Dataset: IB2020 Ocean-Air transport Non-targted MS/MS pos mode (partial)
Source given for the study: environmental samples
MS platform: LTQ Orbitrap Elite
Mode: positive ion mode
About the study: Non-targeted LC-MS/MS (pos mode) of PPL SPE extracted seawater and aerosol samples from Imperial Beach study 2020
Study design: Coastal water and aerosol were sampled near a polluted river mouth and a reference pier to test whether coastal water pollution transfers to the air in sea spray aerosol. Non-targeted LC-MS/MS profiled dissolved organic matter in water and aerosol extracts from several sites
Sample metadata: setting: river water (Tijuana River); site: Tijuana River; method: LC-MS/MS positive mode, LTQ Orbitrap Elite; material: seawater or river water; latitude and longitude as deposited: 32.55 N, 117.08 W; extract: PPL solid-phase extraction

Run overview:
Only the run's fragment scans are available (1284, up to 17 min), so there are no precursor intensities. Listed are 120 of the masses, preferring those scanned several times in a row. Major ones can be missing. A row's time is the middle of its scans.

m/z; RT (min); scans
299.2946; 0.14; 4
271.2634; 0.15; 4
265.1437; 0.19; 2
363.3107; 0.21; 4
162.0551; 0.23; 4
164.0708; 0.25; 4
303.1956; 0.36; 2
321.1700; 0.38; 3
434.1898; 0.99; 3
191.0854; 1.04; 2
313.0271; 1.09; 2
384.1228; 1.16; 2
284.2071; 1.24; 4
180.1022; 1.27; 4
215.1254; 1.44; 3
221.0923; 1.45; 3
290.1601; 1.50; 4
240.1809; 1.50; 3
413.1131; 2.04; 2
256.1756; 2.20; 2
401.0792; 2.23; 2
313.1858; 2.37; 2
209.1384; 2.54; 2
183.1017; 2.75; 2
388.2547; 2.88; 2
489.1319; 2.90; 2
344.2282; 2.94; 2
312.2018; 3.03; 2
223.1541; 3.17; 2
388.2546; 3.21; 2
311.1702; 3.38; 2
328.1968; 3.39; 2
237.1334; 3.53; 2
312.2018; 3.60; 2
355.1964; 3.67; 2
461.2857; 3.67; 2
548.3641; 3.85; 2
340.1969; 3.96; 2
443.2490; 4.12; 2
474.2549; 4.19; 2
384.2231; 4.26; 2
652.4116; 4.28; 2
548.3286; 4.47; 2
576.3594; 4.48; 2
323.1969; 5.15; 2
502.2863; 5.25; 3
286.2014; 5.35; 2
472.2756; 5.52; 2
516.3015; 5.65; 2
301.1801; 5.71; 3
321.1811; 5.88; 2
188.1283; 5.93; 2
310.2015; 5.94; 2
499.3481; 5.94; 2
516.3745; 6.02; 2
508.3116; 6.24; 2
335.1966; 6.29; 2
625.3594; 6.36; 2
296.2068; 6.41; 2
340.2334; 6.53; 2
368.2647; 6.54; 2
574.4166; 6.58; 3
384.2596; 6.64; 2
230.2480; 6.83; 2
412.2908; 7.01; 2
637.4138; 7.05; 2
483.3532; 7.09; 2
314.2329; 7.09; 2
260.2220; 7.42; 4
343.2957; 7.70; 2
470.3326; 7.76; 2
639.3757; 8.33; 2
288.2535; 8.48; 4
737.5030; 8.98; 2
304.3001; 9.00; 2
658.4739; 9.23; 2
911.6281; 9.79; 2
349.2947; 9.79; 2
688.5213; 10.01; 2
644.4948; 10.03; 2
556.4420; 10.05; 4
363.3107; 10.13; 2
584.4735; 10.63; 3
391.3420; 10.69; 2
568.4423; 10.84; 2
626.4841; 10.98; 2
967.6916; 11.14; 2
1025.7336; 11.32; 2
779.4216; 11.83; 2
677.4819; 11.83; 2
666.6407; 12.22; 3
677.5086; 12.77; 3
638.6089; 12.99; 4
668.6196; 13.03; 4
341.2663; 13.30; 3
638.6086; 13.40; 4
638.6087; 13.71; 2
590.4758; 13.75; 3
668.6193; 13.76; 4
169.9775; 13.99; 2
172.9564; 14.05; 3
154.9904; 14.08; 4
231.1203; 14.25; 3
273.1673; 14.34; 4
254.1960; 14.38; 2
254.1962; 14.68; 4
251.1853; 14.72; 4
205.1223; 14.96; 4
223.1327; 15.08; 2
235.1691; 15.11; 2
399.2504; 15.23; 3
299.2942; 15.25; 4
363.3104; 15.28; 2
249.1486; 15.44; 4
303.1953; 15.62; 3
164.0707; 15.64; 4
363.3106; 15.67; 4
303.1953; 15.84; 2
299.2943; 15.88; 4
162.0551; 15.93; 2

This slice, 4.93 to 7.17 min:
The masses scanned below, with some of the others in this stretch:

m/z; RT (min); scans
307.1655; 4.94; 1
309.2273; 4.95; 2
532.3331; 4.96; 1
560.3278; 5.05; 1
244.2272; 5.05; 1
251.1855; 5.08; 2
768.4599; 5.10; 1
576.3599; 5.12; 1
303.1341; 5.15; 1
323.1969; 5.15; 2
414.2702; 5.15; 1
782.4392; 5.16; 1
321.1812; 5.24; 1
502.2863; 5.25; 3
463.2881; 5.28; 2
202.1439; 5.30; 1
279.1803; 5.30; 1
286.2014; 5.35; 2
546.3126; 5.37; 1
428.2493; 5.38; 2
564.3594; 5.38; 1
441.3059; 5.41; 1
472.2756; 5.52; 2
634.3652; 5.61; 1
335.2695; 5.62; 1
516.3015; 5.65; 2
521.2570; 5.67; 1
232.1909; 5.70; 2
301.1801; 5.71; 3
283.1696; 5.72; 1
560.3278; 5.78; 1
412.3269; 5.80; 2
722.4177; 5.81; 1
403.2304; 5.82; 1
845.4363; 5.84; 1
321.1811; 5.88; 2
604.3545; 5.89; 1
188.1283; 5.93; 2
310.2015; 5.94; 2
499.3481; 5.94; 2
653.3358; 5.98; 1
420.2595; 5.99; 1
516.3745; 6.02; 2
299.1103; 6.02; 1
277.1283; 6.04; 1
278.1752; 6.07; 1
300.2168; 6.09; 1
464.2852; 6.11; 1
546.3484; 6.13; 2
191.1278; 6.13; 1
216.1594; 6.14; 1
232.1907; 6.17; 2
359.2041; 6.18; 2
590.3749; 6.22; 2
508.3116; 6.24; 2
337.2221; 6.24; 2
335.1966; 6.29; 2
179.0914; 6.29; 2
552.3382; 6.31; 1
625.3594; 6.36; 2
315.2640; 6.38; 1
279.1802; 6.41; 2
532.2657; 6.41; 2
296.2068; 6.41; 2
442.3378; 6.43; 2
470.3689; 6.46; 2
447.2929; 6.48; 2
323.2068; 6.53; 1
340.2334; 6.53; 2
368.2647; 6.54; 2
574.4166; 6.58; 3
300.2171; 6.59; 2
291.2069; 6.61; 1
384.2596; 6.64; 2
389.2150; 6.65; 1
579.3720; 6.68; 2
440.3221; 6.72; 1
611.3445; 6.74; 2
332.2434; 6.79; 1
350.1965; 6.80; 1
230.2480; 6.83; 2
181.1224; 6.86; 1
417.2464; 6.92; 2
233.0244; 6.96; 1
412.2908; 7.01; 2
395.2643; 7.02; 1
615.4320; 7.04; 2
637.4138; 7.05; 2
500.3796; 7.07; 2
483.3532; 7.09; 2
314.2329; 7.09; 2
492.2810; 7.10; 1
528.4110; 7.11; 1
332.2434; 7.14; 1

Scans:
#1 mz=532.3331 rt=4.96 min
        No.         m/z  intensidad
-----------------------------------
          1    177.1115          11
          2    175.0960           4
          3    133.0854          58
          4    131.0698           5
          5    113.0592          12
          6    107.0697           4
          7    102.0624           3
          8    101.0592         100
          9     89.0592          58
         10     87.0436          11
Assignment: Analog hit: undecaethylene glycol | OCCOCCOCCOCCOCCOCCOCCOCCOCCOCCOCCO | [M+NH4]+ | delta +12.0000 | +C. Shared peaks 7, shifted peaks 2. That gives C23H46O12 ([M+NH4]+). The link is tentative.
Fragment ions:
  87.0436 C4H7O2+
  89.0592 C4H9O2+
  101.0592 C5H9O2+
  131.0698 C6H11O3+
  133.0854 C6H13O3+
  175.0960 C8H15O4+
  177.1115 C8H17O4+

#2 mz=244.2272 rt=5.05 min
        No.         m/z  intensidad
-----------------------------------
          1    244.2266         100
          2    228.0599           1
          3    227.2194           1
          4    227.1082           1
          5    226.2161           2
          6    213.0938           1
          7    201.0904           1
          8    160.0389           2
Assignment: Likely formula C14H29NO2 ([M+H]+, ion C14H30NO2+).

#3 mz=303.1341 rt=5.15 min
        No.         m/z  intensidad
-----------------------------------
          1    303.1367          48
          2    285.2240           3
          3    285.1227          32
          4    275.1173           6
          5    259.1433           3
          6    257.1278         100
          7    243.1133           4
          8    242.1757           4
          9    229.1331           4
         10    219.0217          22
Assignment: Likely formula C16H18N2O4 ([M+H]+, ion C16H19N2O4+). (p = 0.90).
Ranked candidates for C16H18N2O4 [M+H]+:
  C=CC1=C(C)C(=CC2=C(C)C(CCC(=O)O)C(=O)N2)NC1=O (0.10)
  CCC1=C(C)C(=O)NC1=CC1=NC(=O)C(CCC(=O)O)=C1C (in silico) (0.07)
  something else (0.83)
Fragment ions:
  257.1278 C15H17N2O2+ loss of CH2O2
  285.1227 C16H17N2O3+ loss of H2O

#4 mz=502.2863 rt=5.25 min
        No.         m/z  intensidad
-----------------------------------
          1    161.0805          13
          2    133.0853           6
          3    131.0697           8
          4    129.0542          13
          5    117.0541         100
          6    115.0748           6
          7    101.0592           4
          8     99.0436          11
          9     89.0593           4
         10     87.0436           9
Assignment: Likely formula C21H40O12 ([M+NH4]+, ion C21H44NO12+). (p = 0.96).
Ranked candidates for C21H40O12 [M+NH4]+:
  COC(=O)CCOCCOCCOCCOCCOCCOCCOCCOCCC(=O)O (0.28)
  COC(=O)CCOCCOCCOCCOCCOCCOCCOCCOCC(=O)OC (0.14)
  CC(=O)OCCOCCOCCOCCOCCOCCOCCOCCOCCC(=O)O (0.06)
  something else (0.52)
Fragment ions:
  87.0436 C4H7O2+
  99.0436 C5H7O2+
  115.0748 C6H11O2+
  117.0541 C5H9O3+
  129.0542 C6H9O3+
  131.0697 C6H11O3+
  133.0853 C6H13O3+
  161.0805 C7H13O4+

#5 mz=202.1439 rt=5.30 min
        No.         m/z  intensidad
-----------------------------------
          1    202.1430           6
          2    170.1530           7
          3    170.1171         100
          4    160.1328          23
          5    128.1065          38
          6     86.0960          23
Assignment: Likely formula C10H19NO3 ([M+H]+, ion C10H20NO3+). (p = 0.98). Class: Carboxylic acids and derivatives.
Fragment ions:
  86.0960 C5H12N+
  128.1065 C7H14NO+ loss of C3H6O2
  160.1328 C8H18NO2+ loss of C2H2O
  170.1171 C9H16NO2+ loss of CH4O
  202.1430 C10H20NO3+ (precursor)

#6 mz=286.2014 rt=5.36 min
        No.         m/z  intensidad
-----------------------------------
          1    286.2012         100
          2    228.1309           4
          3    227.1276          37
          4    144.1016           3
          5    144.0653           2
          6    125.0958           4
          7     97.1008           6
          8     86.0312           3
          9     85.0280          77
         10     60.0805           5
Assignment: Composition C15H28NO4+; not identified further. (p = 1.00). Class: Fatty Acyls.
Fragment ions:
  60.0805 C3H10N+
  85.0280 C4H5O2+
  97.1008 C7H13+
  125.0958 C8H13O+
  144.1016 C7H14NO2+
  227.1276 C12H19O4+ loss of C3H9N
  286.2012 C15H28NO4+ (precursor)

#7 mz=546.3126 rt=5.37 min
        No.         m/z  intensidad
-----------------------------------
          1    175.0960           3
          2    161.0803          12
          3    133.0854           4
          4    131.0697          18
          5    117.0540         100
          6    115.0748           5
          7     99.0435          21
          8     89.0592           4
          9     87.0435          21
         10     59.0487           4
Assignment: Likely formula C23H44O13 ([M+NH4]+, ion C23H48NO13+). (p = 0.99).
Ranked candidates for C23H44O13 [M+NH4]+:
  COC(=O)CCOCCOCCOCCOCCOCCOCCOCCOCCOCCC(=O)O (0.18)
  COC(=O)CCOCCOCCOCCOCCOCCOCCOCCOCCOCC(=O)OC (0.06)
  something else (0.76)
Fragment ions:
  87.0435 C4H7O2+
  99.0435 C5H7O2+
  115.0748 C6H11O2+
  117.0540 C5H9O3+
  131.0697 C6H11O3+
  161.0803 C7H13O4+

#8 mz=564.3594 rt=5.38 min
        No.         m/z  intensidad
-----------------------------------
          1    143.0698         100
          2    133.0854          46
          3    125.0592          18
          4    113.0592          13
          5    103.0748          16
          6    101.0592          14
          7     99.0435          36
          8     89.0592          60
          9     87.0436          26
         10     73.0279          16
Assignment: Likely formula C24H50O13 ([M+NH4]+, ion C24H54NO13+). (p = 0.94). Class: Organooxygen compounds.
Ranked candidates for C24H50O13 [M+NH4]+:
  dodecaethylene glycol, OCCOCCOCCOCCOCCOCCOCCOCCOCCOCCOCCOCCO (0.20)
  something else (0.80)
Fragment ions:
  73.0279 C3H5O2+
  87.0436 C4H7O2+
  89.0592 C4H9O2+
  99.0435 C5H7O2+
  101.0592 C5H9O2+
  103.0748 C5H11O2+
  113.0592 C6H9O2+
  125.0592 C7H9O2+
  133.0854 C6H13O3+
  143.0698 C7H11O3+

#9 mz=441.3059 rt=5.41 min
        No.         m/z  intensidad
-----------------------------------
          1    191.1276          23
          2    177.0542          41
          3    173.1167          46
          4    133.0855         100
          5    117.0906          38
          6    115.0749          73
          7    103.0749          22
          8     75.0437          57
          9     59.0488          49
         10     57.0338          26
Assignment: Likely formula C21H44O9 ([M+H]+, ion C21H45O9+). (p = 0.97).
Ranked candidates for C21H44O9 [M+H]+:
  CC(O)COC(C)COCC(COCC(C)OCC(C)O)OCC(C)OCC(C)O (0.11)
  CC(CO)OCC(C)OCC(C)OCC(C)OCC(C)OCC(C)OCC(O)CO (0.04)
  something else (0.85)
Fragment ions:
  57.0338 C3H5O+
  59.0488 C3H7O+
  75.0437 C3H7O2+
  103.0749 C5H11O2+
  115.0749 C6H11O2+
  117.0906 C6H13O2+
  133.0855 C6H13O3+
  173.1167 C9H17O3+
  177.0542 C10H9O3+
  191.1276 C9H19O4+

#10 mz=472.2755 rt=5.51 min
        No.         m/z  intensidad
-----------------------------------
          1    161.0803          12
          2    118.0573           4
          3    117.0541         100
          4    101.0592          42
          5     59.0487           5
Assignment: Likely formula C20H38O11 ([M+NH4]+, ion C20H42NO11+). (p = 0.93).
Ranked candidates for C20H38O11 [M+NH4]+:
  CCOC(=O)CCOCCOCCOCCOCCOCCOCCOCC(=O)OC (0.12)
  COC(=O)COCCOCCOCCOCCOCCOCCOCCOCC(C)=O (in silico) (0.05)
  COC(=O)CCCOCCOCCOCCOCCOCCOCCOCC(=O)OC (in silico) (0.03)
  something else (0.80)
Fragment ions:
  59.0487 C3H7O+
  101.0592 C5H9O2+
  117.0541 C5H9O3+
  161.0803 C7H13O4+

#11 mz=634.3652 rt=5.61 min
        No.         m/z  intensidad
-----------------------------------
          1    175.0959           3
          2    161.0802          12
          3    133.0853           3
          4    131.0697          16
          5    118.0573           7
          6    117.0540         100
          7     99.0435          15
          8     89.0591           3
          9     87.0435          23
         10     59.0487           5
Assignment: Likely formula C27H52O15 ([M+NH4]+, ion C27H56NO15+). (p = 0.98). Class: Carboxylic acids and derivatives.
Ranked candidates for C27H52O15 [M+NH4]+:
  COC(=O)CCOCCOCCOCCOCCOCCOCCOCCOCCOCCOCCOCCC(=O)O (0.23)
  COC(=O)CCOCCOCCOCCOCCOCCOCCOCCOCCOCCOCCOCC(=O)OC (0.20)
  CC(=O)OCCOCCOCCOCCOCCOCCOCCOCCOCCOCCOCCOCCC(=O)O (0.06)
  something else (0.51)
Fragment ions:
  59.0487 C3H7O+
  87.0435 C4H7O2+
  99.0435 C5H7O2+
  117.0540 C5H9O3+
  131.0697 C6H11O3+
  161.0802 C7H13O4+

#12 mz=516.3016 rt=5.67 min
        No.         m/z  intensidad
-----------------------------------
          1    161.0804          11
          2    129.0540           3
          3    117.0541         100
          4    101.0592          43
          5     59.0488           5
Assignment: Likely formula C22H42O12 ([M+NH4]+, ion C22H46NO12+). (p = 0.98).
Ranked candidates for C22H42O12 [M+NH4]+:
  CCOC(=O)CCOCCOCCOCCOCCOCCOCCOCCOCC(=O)OC (0.06)
  COC(=O)COCCOCCOCCOCCOCCOCCOCCOCCOCC(C)=O (in silico) (0.05)
  COC(=O)CCCOCCOCCOCCOCCOCCOCCOCCOCC(=O)OC (in silico) (0.03)
  something else (0.86)
Fragment ions:
  59.0488 C3H7O+
  101.0592 C5H9O2+
  117.0541 C5H9O3+
  161.0804 C7H13O4+

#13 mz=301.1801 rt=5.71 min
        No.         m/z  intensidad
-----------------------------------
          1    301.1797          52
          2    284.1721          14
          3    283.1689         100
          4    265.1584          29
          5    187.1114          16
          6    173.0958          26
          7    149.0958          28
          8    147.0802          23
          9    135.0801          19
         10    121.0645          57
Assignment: Likely formula C19H24O3 ([M+H]+, ion C19H25O3+). (p = 1.00).
Ranked candidates for C19H24O3 [M+H]+:
  CC12C=CC(=O)C=C1CCC1C2C(O)CC2(C)C(=O)CCC12 (0.15)
  CC12C=CC(=O)CC1=CC(O)C1C2CCC2(C)C(=O)CCC12 (0.04)
  CC12C=CC(=O)C=C1CCC1C2CC(O)C2(C)C(=O)CCC12 (0.03)
  14-Hydroxyandrosta-1,4-diene-3,17-dione, CC12C=CC(=O)C=C1CCC1C2CCC2(C)C(=O)CCC12O (0.03)
  something else (0.75)
Fragment ions:
  121.0645 C8H9O+
  135.0801 C9H11O+
  147.0802 C10H11O+
  149.0958 C10H13O+
  173.0958 C12H13O+
  187.1114 C13H15O+
  265.1584 C19H21O+ loss of 2 H2O
  283.1689 C19H23O2+ loss of H2O
  301.1797 C19H25O3+ (precursor)

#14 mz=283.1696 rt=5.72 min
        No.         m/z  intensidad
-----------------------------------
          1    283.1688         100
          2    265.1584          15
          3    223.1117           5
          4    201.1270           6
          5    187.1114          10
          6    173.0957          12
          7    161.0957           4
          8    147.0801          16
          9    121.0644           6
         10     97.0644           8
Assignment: Comes out with scan 13, and the two masses fit one molecule, C19H24O3, as [M+H]+ there and [M+H-H2O]+ here. The ion is then C19H23O2+.
Fragment ions:
  97.0644 C6H9O+
  121.0644 C8H9O+
  147.0801 C10H11O+
  161.0957 C11H13O+
  173.0957 C12H13O+
  187.1114 C13H15O+ loss of C6H8O
  201.1270 C14H17O+ loss of C5H6O
  223.1117 C16H15O+ loss of C3H8O
  265.1584 C19H21O+ loss of H2O
  283.1688 C19H23O2+ (precursor)

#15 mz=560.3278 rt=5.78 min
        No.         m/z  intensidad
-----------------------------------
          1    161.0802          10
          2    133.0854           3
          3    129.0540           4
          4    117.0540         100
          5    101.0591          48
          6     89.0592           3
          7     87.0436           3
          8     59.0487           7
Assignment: Likely formula C24H46O13 ([M+NH4]+, ion C24H50NO13+). (p = 0.99).
Ranked candidates for C24H46O13 [M+NH4]+:
  CCOC(=O)CCOCCOCCOCCOCCOCCOCCOCCOCCOCC(=O)OC (0.10)
  COC(=O)CCCOCCOCCOCCOCCOCCOCCOCCOCCOCC(=O)OC (in silico) (0.04)
  COC(=O)COCCOCCOCCOCCOCCOCCOCCOCCOCCOCC(C)=O (in silico) (0.03)
  something else (0.83)
Fragment ions:
  59.0487 C3H7O+
  101.0591 C5H9O2+
  117.0540 C5H9O3+
  129.0540 C6H9O3+
  161.0802 C7H13O4+

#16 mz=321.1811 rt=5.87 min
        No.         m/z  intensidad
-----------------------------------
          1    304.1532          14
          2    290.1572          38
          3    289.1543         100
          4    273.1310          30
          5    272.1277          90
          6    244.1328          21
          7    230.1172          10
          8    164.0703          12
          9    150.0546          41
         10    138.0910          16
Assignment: Likely formula C17H24N2O4 ([M+H]+, ion C17H25N2O4+). (p = 0.86).
Fragment ions:
  138.0910 C8H12NO+
  150.0546 C8H8NO2+
  164.0703 C9H10NO2+
  230.1172 C14H16NO2+ loss of C3H9NO2
  244.1328 C15H18NO2+ loss of C2H7NO2
  272.1277 C16H18NO3+
  289.1543 C16H21N2O3+ loss of CH4O
  304.1532 C17H22NO4+ loss of NH3

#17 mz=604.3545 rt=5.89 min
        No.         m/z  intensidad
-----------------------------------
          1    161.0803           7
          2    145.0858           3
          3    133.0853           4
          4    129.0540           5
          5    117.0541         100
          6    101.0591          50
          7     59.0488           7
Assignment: Likely formula C26H50O14 ([M+NH4]+, ion C26H54NO14+). (p = 0.93).
Ranked candidates for C26H50O14 [M+NH4]+:
  COC(=O)CCOCCOCCOCCOCCOCCOCCOCCOCCOCCOCCC(=O)OC (0.12)
  CCOC(=O)CCOCCOCCOCCOCCOCCOCCOCCOCCOCCOCC(=O)OC (0.09)
  COC(=O)COCCOCCOCCOCCOCCOCCOCCOCCOCCOCCOCC1CO1 (in silico) (0.03)
  something else (0.76)
Fragment ions:
  59.0488 C3H7O+
  101.0591 C5H9O2+
  117.0541 C5H9O3+
  129.0540 C6H9O3+
  161.0803 C7H13O4+

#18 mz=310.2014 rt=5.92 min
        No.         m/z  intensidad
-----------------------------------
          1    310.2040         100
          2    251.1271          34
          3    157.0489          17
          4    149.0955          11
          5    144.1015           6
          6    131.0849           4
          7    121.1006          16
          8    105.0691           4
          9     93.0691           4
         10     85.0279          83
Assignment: Fragments are those of a acylcarnitine. Mass fits CAR 10:3, C17H27NO4, as [M+H]+.
Fragment ions:
  85.0279 C4H5O2+
  93.0691 C7H9+
  105.0691 C8H9+
  121.1006 C9H13+
  131.0849 C10H11+
  144.1015 C7H14NO2+
  149.0955 C10H13O+
  157.0489 C7H9O4+
  251.1271 C14H19O4+ loss of C3H9N

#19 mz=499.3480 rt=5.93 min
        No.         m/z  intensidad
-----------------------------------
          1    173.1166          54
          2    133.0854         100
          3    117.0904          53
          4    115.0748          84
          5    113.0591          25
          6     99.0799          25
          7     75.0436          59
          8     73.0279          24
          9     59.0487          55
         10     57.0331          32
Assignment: Composition C24H51O10+; not identified further. (p = 0.97).
Fragment ions:
  57.0331 C3H5O+
  59.0487 C3H7O+
  73.0279 C3H5O2+
  75.0436 C3H7O2+
  99.0799 C6H11O+
  113.0591 C6H9O2+
  115.0748 C6H11O2+
  117.0904 C6H13O2+
  133.0854 C6H13O3+
  173.1166 C9H17O3+

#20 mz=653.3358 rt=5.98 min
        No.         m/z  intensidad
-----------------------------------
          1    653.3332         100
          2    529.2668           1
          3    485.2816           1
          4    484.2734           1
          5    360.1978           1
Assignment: Composition C28H54NaO15+; not identified further. This ion alone may not settle the call.

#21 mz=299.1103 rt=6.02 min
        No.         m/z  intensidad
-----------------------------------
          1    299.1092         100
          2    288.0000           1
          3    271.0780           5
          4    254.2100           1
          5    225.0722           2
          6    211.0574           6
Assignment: Triethyl citrate, CCOC(=O)CC(O)(CC(=O)OCC)C(=O)OCC; C12H20O7, [M+Na]+. No standard was run. (p = 0.92). Class: Carboxylic acids and derivatives.
Ranked candidates for C12H20O7 [M+Na]+:
  Triethyl citrate, CCOC(=O)CC(O)(CC(=O)OCC)C(=O)OCC (0.92)
  something else (0.08)
Fragment ions:
  211.0574 C8H12NaO5+ loss of C4H8O2
  225.0722 C9H14NaO5+ loss of C3H6O2
  271.0780 C10H16NaO7+ loss of C2H4
  299.1092 C12H20NaO7+ (precursor)

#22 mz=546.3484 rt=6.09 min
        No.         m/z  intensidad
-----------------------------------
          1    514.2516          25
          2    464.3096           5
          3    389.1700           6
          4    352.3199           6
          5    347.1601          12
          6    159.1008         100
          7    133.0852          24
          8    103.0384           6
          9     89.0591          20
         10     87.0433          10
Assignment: Likely formula C24H48O12 ([M+NH4]+, ion C24H52NO12+). (p = 0.97).
Ranked candidates for C24H48O12 [M+NH4]+:
  CCCCOC(=O)COCCOCCOCCOCCOCCOCCOCCOCCOCCO (in silico) (0.10)
  something else (0.90)
Fragment ions:
  87.0433 C4H7O2+
  89.0591 C4H9O2+
  103.0384 C4H7O3+
  133.0852 C6H13O3+
  159.1008 C8H15O3+
  352.3199 C22H42NO2+

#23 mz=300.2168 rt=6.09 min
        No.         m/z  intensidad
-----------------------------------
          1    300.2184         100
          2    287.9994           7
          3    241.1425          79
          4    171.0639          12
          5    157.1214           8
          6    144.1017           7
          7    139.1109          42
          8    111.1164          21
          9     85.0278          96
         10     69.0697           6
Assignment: [M+H]+ of CAR 9:1, C16H29NO4 (rule-based lipid annotation). The chain is known only by its carbons and double bonds.
Fragment ions:
  69.0697 C5H9+
  85.0278 C4H5O2+
  111.1164 C8H15+
  139.1109 C9H15O+
  144.1017 C7H14NO2+
  157.1214 C9H17O2+
  171.0639 C8H11O4+
  241.1425 C13H21O4+ loss of C3H9N
  300.2184 C16H30NO4+ (precursor)

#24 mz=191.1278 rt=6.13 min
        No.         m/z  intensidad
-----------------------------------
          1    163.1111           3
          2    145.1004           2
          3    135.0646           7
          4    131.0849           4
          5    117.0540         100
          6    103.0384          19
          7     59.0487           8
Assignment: Likely formula C9H18O4 ([M+H]+, ion C9H19O4+). (p = 0.95).
Fragment ions:
  59.0487 C3H7O+
  103.0384 C4H7O3+ loss of C5H12O
  117.0540 C5H9O3+ loss of C4H10O
  135.0646 C5H11O4+ loss of C4H8

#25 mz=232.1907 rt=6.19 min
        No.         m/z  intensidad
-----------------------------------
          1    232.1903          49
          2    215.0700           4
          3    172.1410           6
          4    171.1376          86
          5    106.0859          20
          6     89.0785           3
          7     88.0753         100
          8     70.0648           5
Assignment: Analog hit: Lauryl diethanolamide | CCCCCCCCCCCC(=O)N(CCO)CCO | [M+H]+ | delta -56.0626 | -C4H8. 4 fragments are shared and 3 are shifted. Likely C12H25NO3, observed as [M+H]+. Suggests C4H8 fewer (shorter chain). The link is tentative.
Fragment ions:
  70.0648 C4H8N+
  88.0753 C4H10NO+
  106.0859 C4H12NO2+
  171.1376 C10H19O2+ loss of C2H7NO
  232.1903 C12H26NO3+ (precursor)

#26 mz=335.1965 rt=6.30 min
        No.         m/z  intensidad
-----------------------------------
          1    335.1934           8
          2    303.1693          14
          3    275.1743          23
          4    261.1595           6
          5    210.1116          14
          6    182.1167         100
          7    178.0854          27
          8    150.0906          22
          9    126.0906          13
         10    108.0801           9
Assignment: Likely formula C18H26N2O4 ([M+H]+, ion C18H27N2O4+). (p = 0.85).
Fragment ions:
  108.0801 C7H10N+
  126.0906 C7H12NO+
  150.0906 C9H12NO+
  178.0854 C10H12NO2+
  182.1167 C10H16NO2+
  210.1116 C11H16NO3+
  261.1595 C15H21N2O2+ loss of C3H6O2
  275.1743 C16H23N2O2+ loss of C2H4O2
  303.1693 C17H23N2O3+ loss of CH4O
  335.1934 C18H27N2O4+ (precursor)

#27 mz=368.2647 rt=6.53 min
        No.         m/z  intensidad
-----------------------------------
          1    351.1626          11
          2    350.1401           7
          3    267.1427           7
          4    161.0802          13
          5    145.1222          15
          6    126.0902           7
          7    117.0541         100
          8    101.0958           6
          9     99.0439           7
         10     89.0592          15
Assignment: Likely formula C17H34O7 ([M+NH4]+, ion C17H38NO7+). (p = 0.96).
Ranked candidates for C17H34O7 [M+NH4]+:
  CCCCOCCOCCOCCOCCOCCC(=O)OCC (0.32)
  CCCCCCOCCOCCOCCOCCOCC(=O)OC (0.20)
  something else (0.48)
Fragment ions:
  89.0592 C4H9O2+
  99.0439 C5H7O2+
  101.0958 C6H13O+
  117.0541 C5H9O3+
  145.1222 C8H17O2+
  161.0802 C7H13O4+
  267.1427 C11H23O7+

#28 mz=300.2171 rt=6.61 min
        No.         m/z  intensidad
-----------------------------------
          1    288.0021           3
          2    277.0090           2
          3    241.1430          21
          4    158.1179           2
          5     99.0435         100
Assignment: Composition C16H30NO4+; not identified further. (p = 1.00).
Ranked candidates for C16H30NO4 [M]+:
  [4-carboxy-3-[(E)-oct-2-enoyl]oxybutyl]-trimethylazanium, CCCCCC=CC(=O)OC(CC[N+](C)(C)C)CC(=O)O (0.24)
  something else (0.76)
Fragment ions:
  99.0435 C5H7O2+
  241.1430 C13H21O4+ loss of C3H9N

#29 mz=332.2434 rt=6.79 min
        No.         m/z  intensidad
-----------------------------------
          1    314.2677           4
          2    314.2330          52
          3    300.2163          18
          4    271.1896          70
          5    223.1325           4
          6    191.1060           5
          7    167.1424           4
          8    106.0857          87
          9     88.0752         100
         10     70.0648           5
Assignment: Likely formula C17H33NO5 ([M+H]+, ion C17H34NO5+). (p = 0.98).
Ranked candidates for C17H33NO5 [M+H]+:
  O=C(O)CCCCCCCCCCCC(=O)OCCNCCO (in silico) (0.21)
  something else (0.79)
Fragment ions:
  70.0648 C4H8N+
  88.0752 C4H10NO+
  106.0857 C4H12NO2+
  271.1896 C15H27O4+ loss of C2H7NO
  300.2163 C16H30NO4+ loss of CH4O

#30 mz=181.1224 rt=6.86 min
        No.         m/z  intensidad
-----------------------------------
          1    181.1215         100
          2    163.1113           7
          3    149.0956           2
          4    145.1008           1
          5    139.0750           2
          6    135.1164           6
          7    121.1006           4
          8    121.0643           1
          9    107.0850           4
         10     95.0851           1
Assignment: [M+H]+ of C11H16O2. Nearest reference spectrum Dihydroactinidiolide, CC1(C)CCCC2(C)OC(=O)C=C12; the fit is partial, so an isomer is as likely.
Fragment ions:
  95.0851 C7H11+ loss of C4H6O2
  107.0850 C8H11+ loss of C3H6O2
  121.1006 C9H13+ loss of C2H4O2
  135.1164 C10H15+ loss of CH2O2
  139.0750 C8H11O2+ loss of C3H6
  145.1008 C11H13+ loss of 2 H2O
  163.1113 C11H15O+ loss of H2O
  181.1215 C11H17O2+ (precursor)

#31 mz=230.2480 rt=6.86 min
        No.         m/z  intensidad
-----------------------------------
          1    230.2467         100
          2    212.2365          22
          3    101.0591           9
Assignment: Likely formula C14H31NO ([M+H]+, ion C14H32NO+). (p = 0.99).
Fragment ions:
  212.2365 C14H30N+ loss of H2O
  230.2467 C14H32NO+ (precursor)

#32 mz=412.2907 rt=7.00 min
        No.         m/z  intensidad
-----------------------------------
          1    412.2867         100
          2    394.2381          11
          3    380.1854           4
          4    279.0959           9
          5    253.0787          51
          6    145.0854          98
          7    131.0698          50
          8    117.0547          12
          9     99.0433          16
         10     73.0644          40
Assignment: Likely formula C19H38O8 ([M+NH4]+, ion C19H42NO8+). This scan alone may not settle the call. (p = 0.78).
Fragment ions:
  73.0644 C4H9O+
  99.0433 C5H7O2+
  117.0547 C5H9O3+
  131.0698 C6H11O3+
  145.0854 C7H13O3+
  412.2867 C19H42NO8+ (precursor)

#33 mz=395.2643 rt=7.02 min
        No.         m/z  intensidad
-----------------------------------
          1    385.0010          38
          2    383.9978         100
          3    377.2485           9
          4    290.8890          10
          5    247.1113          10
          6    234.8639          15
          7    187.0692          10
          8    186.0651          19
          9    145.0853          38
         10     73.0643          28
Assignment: Tentative composition C19H39O8+. This ion alone may not settle the call.

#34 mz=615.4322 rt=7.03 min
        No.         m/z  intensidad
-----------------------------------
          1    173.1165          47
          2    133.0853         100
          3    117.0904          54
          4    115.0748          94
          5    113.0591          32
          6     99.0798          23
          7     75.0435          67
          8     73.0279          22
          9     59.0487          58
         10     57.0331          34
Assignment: Likely formula C30H62O12 ([M+H]+, ion C30H63O12+). (p = 0.89).
Ranked candidates for C30H62O12 [M+H]+:
  CC(O)COC(C)COC(C)COCC(COCC(C)OCC(C)OCC(C)O)OCC(C)OCC(C)OCC(C)O (0.07)
  CC(CO)OCC(C)OCC(C)OCC(C)OCC(C)OCC(C)OCC(C)OCC(C)OCC(C)OCC(O)CO (in silico) (0.05)
  COCCOCC(O)COC(C)COC(C)COC(C)COC(C)COC(C)COC(C)COC(C)COC(C)CO (0.04)
  CC(O)COC(C)COC(C)COC(COCC(C)OCC(C)OC(C)CO)COCC(C)OCC(C)OC(C)CO (0.03)
  something else (0.81)
Fragment ions:
  57.0331 C3H5O+
  59.0487 C3H7O+
  73.0279 C3H5O2+
  75.0435 C3H7O2+
  99.0798 C6H11O+
  113.0591 C6H9O2+
  115.0748 C6H11O2+
  117.0904 C6H13O2+
  133.0853 C6H13O3+
  173.1165 C9H17O3+

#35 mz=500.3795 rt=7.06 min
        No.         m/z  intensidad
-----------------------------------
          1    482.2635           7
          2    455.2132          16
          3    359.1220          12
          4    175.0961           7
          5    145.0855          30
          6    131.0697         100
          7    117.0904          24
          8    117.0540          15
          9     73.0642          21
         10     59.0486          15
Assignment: Likely PPG (8), CC(O)COC(C)COC(C)COC(C)COC(C)COC(C)COC(C)COC(C)CO (C24H50O9, [M+NH4]+). (p = 0.72).
Ranked candidates for C24H50O9 [M+NH4]+:
  PPG (8), CC(O)COC(C)COC(C)COC(C)COC(C)COC(C)COC(C)COC(C)CO (0.72)
  CC(O)COCC(C)OC(C)(C)OC(C)COCC(C)OC(C)(C)OC(C)COCC(C)O (0.05)
  something else (0.23)
Fragment ions:
  59.0486 C3H7O+
  73.0642 C4H9O+
  117.0540 C5H9O3+
  117.0904 C6H13O2+
  131.0697 C6H11O3+
  145.0855 C7H13O3+
  175.0961 C8H15O4+

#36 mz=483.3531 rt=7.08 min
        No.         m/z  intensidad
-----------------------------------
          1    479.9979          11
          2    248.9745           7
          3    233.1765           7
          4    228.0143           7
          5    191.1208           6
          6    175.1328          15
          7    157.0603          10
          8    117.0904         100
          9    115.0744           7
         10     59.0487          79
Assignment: Appears at about the same time as scan 35, and the two masses fit one molecule, C24H50O9, as [M+NH4]+ there and [M+H]+ here. Likely PPG (8), CC(O)COC(C)COC(C)COC(C)COC(C)COC(C)COC(C)COC(C)CO (C24H50O9, [M+H]+). (p = 0.82). Class: Organooxygen compounds.
Ranked candidates for C24H50O9 [M+H]+:
  PPG (8), CC(O)COC(C)COC(C)COC(C)COC(C)COC(C)COC(C)COC(C)CO (0.82)
  something else (0.18)
Fragment ions:
  59.0487 C3H7O+
  115.0744 C6H11O2+
  117.0904 C6H13O2+
  175.1328 C9H19O3+

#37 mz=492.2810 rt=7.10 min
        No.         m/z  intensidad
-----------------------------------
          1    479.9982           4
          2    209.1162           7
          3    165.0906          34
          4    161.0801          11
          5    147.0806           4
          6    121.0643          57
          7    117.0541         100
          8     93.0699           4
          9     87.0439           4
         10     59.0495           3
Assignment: [M+NH4]+ of C23H38O10; best candidate, uncertain: COC(=O)COCCOCCOCCOCCOCCOCCOCCOc1ccccc1. (p = 0.64). Class: Phenol ethers.
Ranked candidates for C23H38O10 [M+NH4]+:
  COC(=O)COCCOCCOCCOCCOCCOCCOCCOc1ccccc1 (0.64)
  O=C(O)CCOCCOCCOCCOCCOCCOCCOCCOc1ccccc1 (0.04)
  something else (0.32)
Fragment ions:
  93.0699 C7H9+
  117.0541 C5H9O3+
  121.0643 C8H9O+
  147.0806 C10H11O+
  161.0801 C7H13O4+
  165.0906 C10H13O2+
  209.1162 C12H17O3+

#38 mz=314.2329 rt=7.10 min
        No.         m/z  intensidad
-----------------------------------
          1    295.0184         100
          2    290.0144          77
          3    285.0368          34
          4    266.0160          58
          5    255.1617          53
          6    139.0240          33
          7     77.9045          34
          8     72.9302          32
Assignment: Composition C17H32NO4+; not identified further. This scan alone may not settle the call.

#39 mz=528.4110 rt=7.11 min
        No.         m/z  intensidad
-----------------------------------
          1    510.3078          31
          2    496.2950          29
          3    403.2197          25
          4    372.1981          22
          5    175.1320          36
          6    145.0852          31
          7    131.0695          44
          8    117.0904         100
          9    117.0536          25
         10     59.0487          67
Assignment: Likely formula C26H54O9 ([M+NH4]+, ion C26H58NO9+). (p = 0.89). Class: Organooxygen compounds. This scan alone may not settle the call.
Ranked candidates for C26H54O9 [M+NH4]+:
  CCOC(C)COC(C)COC(C)COC(C)COC(C)COC(C)COC(C)COC(C)CO (0.29)
  CCOCC(C)OCC(C)OCC(C)OCC(C)OCC(C)OCC(C)OCC(C)OCC(C)O (0.15)
  something else (0.56)
Fragment ions:
  59.0487 C3H7O+
  117.0536 C5H9O3+
  117.0904 C6H13O2+
  131.0695 C6H11O3+
  145.0852 C7H13O3+
  175.1320 C9H19O3+

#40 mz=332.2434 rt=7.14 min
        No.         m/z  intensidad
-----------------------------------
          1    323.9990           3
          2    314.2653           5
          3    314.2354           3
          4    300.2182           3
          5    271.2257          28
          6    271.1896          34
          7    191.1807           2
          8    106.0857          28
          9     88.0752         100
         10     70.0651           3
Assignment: Likely formula C17H33NO5 ([M+H]+, ion C17H34NO5+). (p = 0.96).
Ranked candidates for C17H33NO5 [M+H]+:
  O=C(O)CCCCCCCCCCCC(=O)OCCNCCO (in silico) (0.21)
  something else (0.79)
Fragment ions:
  88.0752 C4H10NO+
  106.0857 C4H12NO2+
  271.1896 C15H27O4+ loss of C2H7NO
  271.2257 C16H31O3+ loss of CH3NO2

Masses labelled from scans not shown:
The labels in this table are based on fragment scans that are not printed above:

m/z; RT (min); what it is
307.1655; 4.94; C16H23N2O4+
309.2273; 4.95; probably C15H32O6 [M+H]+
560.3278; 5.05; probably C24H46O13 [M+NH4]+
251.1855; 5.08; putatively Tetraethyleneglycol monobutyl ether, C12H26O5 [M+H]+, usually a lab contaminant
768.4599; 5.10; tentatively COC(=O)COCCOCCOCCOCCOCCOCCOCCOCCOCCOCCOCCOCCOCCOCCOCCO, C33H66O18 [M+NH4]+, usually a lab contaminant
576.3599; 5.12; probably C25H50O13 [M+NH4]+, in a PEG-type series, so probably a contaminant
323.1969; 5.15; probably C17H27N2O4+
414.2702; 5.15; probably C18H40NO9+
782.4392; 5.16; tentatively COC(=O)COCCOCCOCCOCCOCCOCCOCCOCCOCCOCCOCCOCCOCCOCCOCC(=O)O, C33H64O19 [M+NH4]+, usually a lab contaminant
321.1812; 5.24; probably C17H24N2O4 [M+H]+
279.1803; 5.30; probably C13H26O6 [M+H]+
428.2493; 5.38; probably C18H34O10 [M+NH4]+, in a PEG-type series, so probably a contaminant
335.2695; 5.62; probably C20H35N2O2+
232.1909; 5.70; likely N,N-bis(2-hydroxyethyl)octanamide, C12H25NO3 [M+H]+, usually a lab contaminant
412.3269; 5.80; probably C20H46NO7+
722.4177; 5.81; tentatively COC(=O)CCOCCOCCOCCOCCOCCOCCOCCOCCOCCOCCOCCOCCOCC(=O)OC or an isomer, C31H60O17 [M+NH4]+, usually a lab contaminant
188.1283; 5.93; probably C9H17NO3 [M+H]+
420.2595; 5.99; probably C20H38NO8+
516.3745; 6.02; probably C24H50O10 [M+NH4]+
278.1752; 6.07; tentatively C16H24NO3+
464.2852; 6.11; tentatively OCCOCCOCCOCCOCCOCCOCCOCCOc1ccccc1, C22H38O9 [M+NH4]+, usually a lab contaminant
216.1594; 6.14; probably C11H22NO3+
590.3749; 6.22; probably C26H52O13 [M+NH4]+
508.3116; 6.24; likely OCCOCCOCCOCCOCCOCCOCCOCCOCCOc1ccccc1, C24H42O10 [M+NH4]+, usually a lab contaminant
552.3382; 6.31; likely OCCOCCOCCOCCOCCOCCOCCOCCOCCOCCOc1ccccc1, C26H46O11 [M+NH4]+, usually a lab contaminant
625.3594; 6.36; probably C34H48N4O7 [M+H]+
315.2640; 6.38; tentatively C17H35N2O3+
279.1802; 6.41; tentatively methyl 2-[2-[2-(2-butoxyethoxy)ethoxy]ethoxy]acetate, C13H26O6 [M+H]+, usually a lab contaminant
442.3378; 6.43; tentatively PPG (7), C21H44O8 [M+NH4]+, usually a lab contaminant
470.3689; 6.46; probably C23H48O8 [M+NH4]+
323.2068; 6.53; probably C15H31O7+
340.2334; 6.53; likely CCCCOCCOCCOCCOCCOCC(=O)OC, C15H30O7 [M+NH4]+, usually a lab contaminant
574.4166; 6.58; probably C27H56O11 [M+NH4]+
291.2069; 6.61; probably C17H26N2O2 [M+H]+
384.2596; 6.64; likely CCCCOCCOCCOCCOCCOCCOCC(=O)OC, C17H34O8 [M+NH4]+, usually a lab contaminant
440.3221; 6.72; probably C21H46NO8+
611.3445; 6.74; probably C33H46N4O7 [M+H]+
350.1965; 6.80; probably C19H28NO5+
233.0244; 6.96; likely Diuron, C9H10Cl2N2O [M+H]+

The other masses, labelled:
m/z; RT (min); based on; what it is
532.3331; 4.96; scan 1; probably C23H46O12 [M+NH4]+, in a PEG-type series, so probably a contaminant
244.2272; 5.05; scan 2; probably C14H29NO2 [M+H]+
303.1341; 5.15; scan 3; probably C16H18N2O4 [M+H]+
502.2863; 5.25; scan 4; probably C21H40O12 [M+NH4]+
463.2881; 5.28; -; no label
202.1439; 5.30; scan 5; probably C10H19NO3 [M+H]+
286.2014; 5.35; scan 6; C15H28NO4+
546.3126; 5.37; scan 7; probably C23H44O13 [M+NH4]+
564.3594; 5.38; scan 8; probably C24H50O13 [M+NH4]+
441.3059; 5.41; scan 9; probably C21H44O9 [M+H]+
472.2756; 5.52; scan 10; probably C20H38O11 [M+NH4]+, in a PEG-type series, so probably a contaminant
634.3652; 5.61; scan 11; probably C27H52O15 [M+NH4]+
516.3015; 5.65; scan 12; probably C22H42O12 [M+NH4]+, in a PEG-type series, so probably a contaminant
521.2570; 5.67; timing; probably [M+Na]+ of the molecule that gives 516.3015 (C22H42O12), in a PEG-type series, so probably a contaminant
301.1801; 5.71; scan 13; probably C19H24O3 [M+H]+
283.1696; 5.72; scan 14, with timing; probably [M+H-H2O]+ of the molecule that gives 301.1801 (C19H24O3)
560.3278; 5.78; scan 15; probably C24H46O13 [M+NH4]+, in a PEG-type series, so probably a contaminant
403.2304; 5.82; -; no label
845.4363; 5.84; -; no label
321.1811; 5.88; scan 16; probably C17H24N2O4 [M+H]+
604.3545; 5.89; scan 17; probably C26H50O14 [M+NH4]+, in a PEG-type series, so probably a contaminant
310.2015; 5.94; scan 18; CAR 10:3, C17H27NO4 [M+H]+
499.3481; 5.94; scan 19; C24H51O10+
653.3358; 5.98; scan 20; probably C28H54NaO15+
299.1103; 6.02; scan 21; Triethyl citrate, C12H20O7 [M+Na]+, usually a lab contaminant
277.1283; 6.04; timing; probably [M+H]+ of the molecule that gives 299.1103 (Triethyl citrate), usually a lab contaminant
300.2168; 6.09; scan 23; CAR 9:1, C16H29NO4 [M+H]+
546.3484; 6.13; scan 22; probably C24H48O12 [M+NH4]+
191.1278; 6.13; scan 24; probably C9H18O4 [M+H]+
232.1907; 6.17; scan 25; probably C12H25NO3 [M+H]+
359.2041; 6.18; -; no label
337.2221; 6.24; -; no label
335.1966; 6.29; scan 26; probably C18H26N2O4 [M+H]+
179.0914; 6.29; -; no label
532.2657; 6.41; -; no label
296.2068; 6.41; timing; probably [M+NH4]+ of the molecule that gives 279.1802 (C13H26O6), usually a lab contaminant
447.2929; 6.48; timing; probably [M+Na]+ of the molecule that gives 442.3378 (tentatively PPG (7)), usually a lab contaminant
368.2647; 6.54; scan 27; probably C17H34O7 [M+NH4]+
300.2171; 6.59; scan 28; C16H30NO4+
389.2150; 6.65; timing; probably [M+Na]+ of the molecule that gives 384.2596 (likely CCCCOCCOCCOCCOCCOCCOCC(=O)OC), usually a lab contaminant
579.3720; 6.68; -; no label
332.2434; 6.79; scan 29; probably C17H33NO5 [M+H]+
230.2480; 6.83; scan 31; probably C14H31NO [M+H]+
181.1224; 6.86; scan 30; tentatively Dihydroactinidiolide or an isomer, C11H16O2 [M+H]+
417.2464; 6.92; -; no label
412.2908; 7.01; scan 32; probably C19H38O8 [M+NH4]+
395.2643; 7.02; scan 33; tentatively C19H39O8+
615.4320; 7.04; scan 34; probably C30H62O12 [M+H]+
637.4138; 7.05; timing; probably [M+Na]+ of the molecule that gives 615.4320 (C30H62O12)
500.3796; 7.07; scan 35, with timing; probably [M+NH4]+ of the molecule that gives 483.3532 (likely PPG (8)), usually a lab contaminant
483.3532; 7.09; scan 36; likely PPG (8), C24H50O9 [M+H]+, usually a lab contaminant
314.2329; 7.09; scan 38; probably C17H32NO4+
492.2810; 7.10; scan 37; tentatively COC(=O)COCCOCCOCCOCCOCCOCCOCCOc1ccccc1, C23H38O10 [M+NH4]+, usually a lab contaminant
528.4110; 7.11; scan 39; probably C26H54O9 [M+NH4]+
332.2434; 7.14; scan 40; probably C17H33NO5 [M+H]+

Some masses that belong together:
- At 5.65 min, 2 masses probably come from one molecule, C22H42O12, in a PEG-type series, so probably a contaminant: 516.3015 [M+NH4]+ and 521.2570 [M+Na]+.
- At 5.71 min, 2 masses probably come from one molecule, C19H24O3: 301.1801 [M+H]+ and 283.1696 [M+H-H2O]+.
- At 6.02 min, 2 masses probably come from one molecule, Triethyl citrate (C12H20O7), usually a lab contaminant: 299.1103 [M+Na]+ and 277.1283 [M+H]+.
- At 6.41 min, 2 masses probably come from one molecule, tentatively methyl 2-[2-[2-(2-butoxyethoxy)ethoxy]ethoxy]acetate (C13H26O6), usually a lab contaminant: 279.1802 [M+H]+ and 296.2068 [M+NH4]+.
- At 6.43 min, 2 masses probably come from one molecule, tentatively PPG (7) (C21H44O8), usually a lab contaminant: 442.3378 [M+NH4]+ and 447.2929 [M+Na]+.
- At 6.64 min, 2 masses probably come from one molecule, likely CCCCOCCOCCOCCOCCOCCOCC(=O)OC (C17H34O8), usually a lab contaminant: 384.2596 [M+NH4]+ and 389.2150 [M+Na]+.
- At 7.04 min, 2 masses probably come from one molecule, C30H62O12: 615.4320 [M+H]+ and 637.4138 [M+Na]+.
- At 7.09 min, 2 masses probably come from one molecule, likely PPG (8) (C24H50O9), usually a lab contaminant: 483.3532 [M+H]+ and 500.3796 [M+NH4]+.